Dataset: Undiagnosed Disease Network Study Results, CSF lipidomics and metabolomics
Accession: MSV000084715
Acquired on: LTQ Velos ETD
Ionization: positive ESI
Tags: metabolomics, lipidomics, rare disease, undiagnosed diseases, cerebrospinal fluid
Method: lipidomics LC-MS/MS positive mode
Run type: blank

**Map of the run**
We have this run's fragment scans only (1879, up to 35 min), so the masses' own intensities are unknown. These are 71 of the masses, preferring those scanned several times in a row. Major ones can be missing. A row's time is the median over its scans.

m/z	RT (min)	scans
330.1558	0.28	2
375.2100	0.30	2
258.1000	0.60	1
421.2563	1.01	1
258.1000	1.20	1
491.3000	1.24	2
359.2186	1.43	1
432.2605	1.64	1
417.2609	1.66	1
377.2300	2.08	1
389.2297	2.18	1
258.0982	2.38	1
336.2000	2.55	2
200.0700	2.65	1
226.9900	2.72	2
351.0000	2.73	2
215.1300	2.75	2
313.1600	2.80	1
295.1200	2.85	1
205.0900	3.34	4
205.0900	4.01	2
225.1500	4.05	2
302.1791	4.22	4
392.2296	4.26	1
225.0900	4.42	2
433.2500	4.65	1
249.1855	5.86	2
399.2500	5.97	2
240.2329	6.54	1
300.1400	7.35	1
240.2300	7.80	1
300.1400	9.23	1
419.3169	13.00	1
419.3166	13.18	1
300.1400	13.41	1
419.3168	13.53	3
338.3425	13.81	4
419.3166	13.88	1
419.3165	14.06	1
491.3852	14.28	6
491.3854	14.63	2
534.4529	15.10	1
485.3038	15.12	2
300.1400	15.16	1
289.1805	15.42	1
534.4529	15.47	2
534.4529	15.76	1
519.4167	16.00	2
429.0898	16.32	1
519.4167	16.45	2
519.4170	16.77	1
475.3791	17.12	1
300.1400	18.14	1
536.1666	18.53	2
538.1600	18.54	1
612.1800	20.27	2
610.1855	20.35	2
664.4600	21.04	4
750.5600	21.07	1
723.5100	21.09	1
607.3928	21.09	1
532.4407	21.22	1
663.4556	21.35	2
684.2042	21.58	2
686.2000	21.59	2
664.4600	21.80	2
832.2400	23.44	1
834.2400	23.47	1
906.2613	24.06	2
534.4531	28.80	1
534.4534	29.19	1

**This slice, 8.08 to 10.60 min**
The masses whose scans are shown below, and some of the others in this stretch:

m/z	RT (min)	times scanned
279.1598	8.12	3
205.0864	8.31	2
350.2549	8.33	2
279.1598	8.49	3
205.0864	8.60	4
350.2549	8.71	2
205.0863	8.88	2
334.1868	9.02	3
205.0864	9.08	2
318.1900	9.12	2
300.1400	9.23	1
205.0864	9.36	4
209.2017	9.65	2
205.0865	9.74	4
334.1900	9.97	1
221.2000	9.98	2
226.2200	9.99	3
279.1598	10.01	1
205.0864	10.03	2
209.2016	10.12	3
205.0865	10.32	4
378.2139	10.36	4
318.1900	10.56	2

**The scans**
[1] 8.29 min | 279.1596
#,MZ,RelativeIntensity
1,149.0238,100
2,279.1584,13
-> Ion C16H23O4+, likely [M+H]+ of C16H22O4; structure open.
Peak formulas, by exact mass:
  279.1584: C16H23O4+ precursor
  149.0238: C8H5O3+
Candidates for C16H22O4 [M+H]+, with the chance of each:
  Dibutyl phthalate, CCCCOC(=O)c1ccccc1C(=O)OCCCC (0.26)
  Diisobutyl phthalate, CC(C)COC(=O)c1ccccc1C(=O)OCC(C)C (0.05)
  Octyl hydrogen phthalate, CCCCCCCCOC(=O)c1ccccc1C(=O)O (0.05)
  other (0.64)

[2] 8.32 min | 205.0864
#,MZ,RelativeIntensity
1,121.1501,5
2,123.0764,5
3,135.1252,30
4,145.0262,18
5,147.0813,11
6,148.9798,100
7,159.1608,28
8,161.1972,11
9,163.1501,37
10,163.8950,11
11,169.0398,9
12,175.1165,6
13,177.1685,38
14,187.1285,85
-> Ion formula probably C12H13O3+. This scan alone may not settle the call. Some main peaks are unassigned, so the spectrum may be mixed.

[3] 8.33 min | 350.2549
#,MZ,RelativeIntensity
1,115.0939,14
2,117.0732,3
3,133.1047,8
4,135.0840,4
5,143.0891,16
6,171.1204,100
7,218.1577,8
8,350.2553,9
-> Formula candidates: C18H40NOS2+, score 0.13.

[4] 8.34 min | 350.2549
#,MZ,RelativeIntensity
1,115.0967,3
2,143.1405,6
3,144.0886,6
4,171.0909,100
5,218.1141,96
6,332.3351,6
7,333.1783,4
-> Formula candidates: C17H36NO6+, score 0.21.

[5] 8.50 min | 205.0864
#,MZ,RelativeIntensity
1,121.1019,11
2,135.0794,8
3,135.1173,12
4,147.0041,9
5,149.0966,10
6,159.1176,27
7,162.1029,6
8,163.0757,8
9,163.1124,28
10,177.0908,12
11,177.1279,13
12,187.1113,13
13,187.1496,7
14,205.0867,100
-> Ion formula probably C12H13O3+. This scan alone may not settle the call.

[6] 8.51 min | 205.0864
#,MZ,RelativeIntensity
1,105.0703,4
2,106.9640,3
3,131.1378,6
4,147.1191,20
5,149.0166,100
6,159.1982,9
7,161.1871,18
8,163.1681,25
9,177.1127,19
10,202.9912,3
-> Ion formula probably C12H13O3+. This scan alone may not settle the call. Some main peaks are unassigned, so the spectrum may be mixed.

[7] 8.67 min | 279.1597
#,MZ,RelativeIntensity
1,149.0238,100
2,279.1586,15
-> Ion C16H23O4+, likely [M+H]+ of C16H22O4; structure open. Likely class: Benzene and substituted derivatives.
Peak formulas, by exact mass:
  279.1586: C16H23O4+ precursor
  149.0238: C8H5O3+

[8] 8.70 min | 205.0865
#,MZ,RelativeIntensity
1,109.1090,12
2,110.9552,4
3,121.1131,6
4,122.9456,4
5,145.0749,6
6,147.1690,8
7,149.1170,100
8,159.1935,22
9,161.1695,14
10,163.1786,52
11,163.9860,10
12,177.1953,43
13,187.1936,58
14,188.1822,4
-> Ion formula probably C12H13O3+. This scan alone may not settle the call. Some main peaks are unassigned, so the spectrum may be mixed.

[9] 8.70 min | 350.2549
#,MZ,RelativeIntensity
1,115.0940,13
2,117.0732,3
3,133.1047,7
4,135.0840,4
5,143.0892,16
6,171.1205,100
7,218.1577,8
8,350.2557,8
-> Formula candidates: C18H40NOS2+, score 0.14.

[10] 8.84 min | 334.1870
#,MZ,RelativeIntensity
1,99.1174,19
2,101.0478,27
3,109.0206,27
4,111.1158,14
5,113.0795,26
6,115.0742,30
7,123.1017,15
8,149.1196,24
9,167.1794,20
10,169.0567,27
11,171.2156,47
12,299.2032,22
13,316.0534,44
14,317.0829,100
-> Small ions: 167.1794 C12H23+, 111.1158 C8H15+, 99.1174 C7H15+.

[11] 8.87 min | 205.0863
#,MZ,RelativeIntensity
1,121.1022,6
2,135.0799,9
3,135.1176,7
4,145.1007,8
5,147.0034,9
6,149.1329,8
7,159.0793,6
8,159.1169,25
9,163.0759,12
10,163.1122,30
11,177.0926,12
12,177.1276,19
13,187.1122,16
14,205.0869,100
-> Ion formula probably C12H13O3+. This scan alone may not settle the call.

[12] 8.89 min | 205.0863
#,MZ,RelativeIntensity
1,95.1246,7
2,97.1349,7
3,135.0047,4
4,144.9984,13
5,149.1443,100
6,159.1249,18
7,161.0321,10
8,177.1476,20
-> Ion formula probably C12H13O3+. This scan alone may not settle the call. Some main peaks are unassigned, so the spectrum may be mixed.

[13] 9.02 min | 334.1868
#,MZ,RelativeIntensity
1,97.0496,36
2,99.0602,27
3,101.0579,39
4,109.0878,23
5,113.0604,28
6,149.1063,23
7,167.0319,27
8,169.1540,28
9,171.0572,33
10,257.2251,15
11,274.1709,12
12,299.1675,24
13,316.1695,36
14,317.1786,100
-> Small ions: 97.0496 C3H5N4+.

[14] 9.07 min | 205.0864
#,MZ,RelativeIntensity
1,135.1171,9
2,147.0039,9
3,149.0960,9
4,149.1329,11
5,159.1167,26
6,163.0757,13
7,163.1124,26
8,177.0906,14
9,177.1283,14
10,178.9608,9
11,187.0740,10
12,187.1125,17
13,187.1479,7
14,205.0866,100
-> Ion formula probably C12H13O3+. This scan alone may not settle the call.

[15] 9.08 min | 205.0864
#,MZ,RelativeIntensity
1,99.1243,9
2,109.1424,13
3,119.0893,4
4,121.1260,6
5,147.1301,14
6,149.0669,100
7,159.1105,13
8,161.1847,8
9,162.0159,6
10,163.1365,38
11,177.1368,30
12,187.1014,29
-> Ion formula probably C12H13O3+. This scan alone may not settle the call. Some main peaks are unassigned, so the spectrum may be mixed.

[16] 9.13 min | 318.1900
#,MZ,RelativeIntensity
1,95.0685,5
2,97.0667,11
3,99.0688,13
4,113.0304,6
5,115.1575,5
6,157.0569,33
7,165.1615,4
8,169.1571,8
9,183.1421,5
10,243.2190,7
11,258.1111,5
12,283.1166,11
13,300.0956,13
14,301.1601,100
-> The ion is C15H28NO6+. This scan alone may not settle the call.

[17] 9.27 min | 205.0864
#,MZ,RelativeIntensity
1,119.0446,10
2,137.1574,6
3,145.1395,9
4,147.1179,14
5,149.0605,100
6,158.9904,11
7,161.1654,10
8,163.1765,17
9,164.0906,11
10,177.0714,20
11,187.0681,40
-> Ion formula probably C12H13O3+. This scan alone may not settle the call. Some main peaks are unassigned, so the spectrum may be mixed.

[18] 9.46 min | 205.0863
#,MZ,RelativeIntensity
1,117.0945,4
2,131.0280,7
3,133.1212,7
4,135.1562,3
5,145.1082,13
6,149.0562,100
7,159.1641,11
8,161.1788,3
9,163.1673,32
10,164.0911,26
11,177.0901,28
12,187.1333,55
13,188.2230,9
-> Ion formula probably C12H13O3+. This scan alone may not settle the call. Some main peaks are unassigned, so the spectrum may be mixed.

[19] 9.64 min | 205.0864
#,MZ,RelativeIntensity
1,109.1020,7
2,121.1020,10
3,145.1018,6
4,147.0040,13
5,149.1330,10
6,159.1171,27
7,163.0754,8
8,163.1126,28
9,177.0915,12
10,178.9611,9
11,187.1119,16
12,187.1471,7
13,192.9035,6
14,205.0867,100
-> Ion formula probably C12H13O3+. This scan alone may not settle the call.

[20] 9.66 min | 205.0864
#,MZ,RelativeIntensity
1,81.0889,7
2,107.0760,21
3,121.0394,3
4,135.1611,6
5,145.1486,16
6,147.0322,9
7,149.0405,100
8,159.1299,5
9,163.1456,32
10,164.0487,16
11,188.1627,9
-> Ion formula probably C12H13O3+. This scan alone may not settle the call. Some main peaks are unassigned, so the spectrum may be mixed.

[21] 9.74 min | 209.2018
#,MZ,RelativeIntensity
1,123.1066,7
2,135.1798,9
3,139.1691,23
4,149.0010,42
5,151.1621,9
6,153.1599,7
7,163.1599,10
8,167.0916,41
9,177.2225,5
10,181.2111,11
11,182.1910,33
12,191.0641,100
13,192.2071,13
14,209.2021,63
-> Precursor loses HCN to 182.1910, C2H6O to 163.1599.

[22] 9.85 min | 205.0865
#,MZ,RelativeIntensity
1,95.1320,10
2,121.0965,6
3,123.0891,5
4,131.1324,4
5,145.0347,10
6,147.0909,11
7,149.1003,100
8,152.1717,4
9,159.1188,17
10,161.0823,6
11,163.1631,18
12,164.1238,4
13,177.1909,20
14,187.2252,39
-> Ion formula probably C12H13O3+. This scan alone may not settle the call. Some main peaks are unassigned, so the spectrum may be mixed.

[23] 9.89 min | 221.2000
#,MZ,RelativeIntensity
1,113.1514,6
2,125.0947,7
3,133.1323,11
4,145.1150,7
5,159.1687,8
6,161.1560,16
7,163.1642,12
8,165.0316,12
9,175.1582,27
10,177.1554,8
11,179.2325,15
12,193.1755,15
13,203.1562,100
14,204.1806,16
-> Precursor loses C2H6O to 175.1582.

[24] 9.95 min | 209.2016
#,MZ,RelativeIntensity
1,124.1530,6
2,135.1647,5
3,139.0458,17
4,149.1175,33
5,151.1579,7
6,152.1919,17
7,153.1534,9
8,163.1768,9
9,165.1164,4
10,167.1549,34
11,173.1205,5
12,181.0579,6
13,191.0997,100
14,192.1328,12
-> Precursor loses C3H6 to 167.1549. Small ions: 167.1549 C10H19N2+.

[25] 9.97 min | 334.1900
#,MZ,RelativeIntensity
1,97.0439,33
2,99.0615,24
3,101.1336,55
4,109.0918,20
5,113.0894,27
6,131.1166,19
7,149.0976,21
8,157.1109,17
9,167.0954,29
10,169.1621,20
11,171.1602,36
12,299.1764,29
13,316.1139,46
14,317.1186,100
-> Small ions: 101.1336 C7H17+.

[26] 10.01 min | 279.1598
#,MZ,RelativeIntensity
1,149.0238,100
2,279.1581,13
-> Ion C16H23O4+, likely [M+H]+ of C16H22O4; structure open. Likely class: Benzene and substituted derivatives.
Peak formulas, by exact mass:
  279.1581: C16H23O4+ precursor
  149.0238: C8H5O3+

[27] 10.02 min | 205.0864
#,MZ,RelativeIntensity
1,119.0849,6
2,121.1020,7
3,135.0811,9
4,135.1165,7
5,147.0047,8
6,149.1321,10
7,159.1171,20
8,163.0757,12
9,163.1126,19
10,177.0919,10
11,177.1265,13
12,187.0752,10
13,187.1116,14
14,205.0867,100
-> Ion formula probably C12H13O3+. This scan alone may not settle the call.

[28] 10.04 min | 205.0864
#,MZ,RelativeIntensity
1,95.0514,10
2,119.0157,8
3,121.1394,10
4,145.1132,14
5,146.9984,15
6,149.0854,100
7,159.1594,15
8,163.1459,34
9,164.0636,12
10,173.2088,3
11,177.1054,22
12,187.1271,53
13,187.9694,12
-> Ion formula probably C12H13O3+. This scan alone may not settle the call. Some main peaks are unassigned, so the spectrum may be mixed.

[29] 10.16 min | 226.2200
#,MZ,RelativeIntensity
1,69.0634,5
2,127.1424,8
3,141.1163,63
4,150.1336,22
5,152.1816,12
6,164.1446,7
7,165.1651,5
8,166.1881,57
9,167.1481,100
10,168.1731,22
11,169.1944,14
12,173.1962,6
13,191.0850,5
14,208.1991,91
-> Precursor loses C3H9N to 167.1481. Small ions: 165.1651 C12H21+.

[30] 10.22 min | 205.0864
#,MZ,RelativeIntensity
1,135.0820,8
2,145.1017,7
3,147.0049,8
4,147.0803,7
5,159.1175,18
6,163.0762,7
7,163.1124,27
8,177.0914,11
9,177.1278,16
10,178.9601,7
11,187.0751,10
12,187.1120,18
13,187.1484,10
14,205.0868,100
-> Ion formula probably C12H13O3+. This scan alone may not settle the call.

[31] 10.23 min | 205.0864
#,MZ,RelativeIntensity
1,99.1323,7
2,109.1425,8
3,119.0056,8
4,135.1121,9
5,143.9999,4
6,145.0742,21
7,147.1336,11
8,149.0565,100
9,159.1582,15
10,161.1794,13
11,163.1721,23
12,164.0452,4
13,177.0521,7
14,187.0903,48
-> Ion formula probably C12H13O3+. This scan alone may not settle the call. Some main peaks are unassigned, so the spectrum may be mixed.

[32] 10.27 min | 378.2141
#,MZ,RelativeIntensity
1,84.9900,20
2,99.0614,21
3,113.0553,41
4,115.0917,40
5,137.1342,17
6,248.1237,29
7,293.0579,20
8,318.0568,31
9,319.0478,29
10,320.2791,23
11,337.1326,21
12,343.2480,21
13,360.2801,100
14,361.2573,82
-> Small ions: 137.1342 C10H17+.

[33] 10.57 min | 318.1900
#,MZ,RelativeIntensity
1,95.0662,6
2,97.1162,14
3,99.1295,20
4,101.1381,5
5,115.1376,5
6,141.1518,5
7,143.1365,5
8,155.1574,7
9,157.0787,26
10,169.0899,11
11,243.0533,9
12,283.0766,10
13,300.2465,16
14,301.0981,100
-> The ion is C15H28NO6+. This scan alone may not settle the call. Some main peaks are unassigned, so the spectrum may be mixed.

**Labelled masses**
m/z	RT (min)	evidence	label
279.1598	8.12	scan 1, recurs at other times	probably C16H22O4 [M+H]+ (perhaps background, or a peak's tail)
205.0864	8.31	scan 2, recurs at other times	tentatively C12H13O3+ (the spectrum may be mixed) (perhaps background, or a peak's tail)
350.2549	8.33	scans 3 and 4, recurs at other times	unknown (perhaps background, or a peak's tail)
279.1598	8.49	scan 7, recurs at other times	probably C16H22O4 [M+H]+ (perhaps background, or a peak's tail)
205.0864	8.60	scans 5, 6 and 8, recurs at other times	tentatively C12H13O3+ (perhaps background, or a peak's tail)
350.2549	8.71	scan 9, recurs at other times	unknown (perhaps background, or a peak's tail)
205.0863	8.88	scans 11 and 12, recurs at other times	tentatively C12H13O3+ (perhaps background, or a peak's tail)
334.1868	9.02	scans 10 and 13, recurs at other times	unknown (perhaps background, or a peak's tail)
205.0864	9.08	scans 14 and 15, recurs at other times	tentatively C12H13O3+ (perhaps background, or a peak's tail)
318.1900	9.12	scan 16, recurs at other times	probably C15H28NO6+ (perhaps background, or a peak's tail)
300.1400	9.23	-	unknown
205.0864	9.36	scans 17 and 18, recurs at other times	tentatively C12H13O3+ (the spectrum may be mixed) (perhaps background, or a peak's tail)
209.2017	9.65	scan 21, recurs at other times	unknown (perhaps background, or a peak's tail)
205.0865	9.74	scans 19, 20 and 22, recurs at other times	tentatively C12H13O3+ (perhaps background, or a peak's tail)
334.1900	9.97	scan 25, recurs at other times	unknown (perhaps background, or a peak's tail)
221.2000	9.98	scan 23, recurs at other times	unknown (perhaps background, or a peak's tail)
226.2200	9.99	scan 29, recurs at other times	unknown (perhaps background, or a peak's tail)
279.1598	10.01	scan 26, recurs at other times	probably C16H22O4 [M+H]+ (perhaps background, or a peak's tail)
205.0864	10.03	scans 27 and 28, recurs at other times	tentatively C12H13O3+ (perhaps background, or a peak's tail)
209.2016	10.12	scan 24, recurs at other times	unknown (perhaps background, or a peak's tail)
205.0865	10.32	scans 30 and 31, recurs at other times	tentatively C12H13O3+ (perhaps background, or a peak's tail)
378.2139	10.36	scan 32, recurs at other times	unknown (perhaps background, or a peak's tail)
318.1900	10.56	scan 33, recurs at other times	probably C15H28NO6+ (the spectrum may be mixed) (perhaps background, or a peak's tail)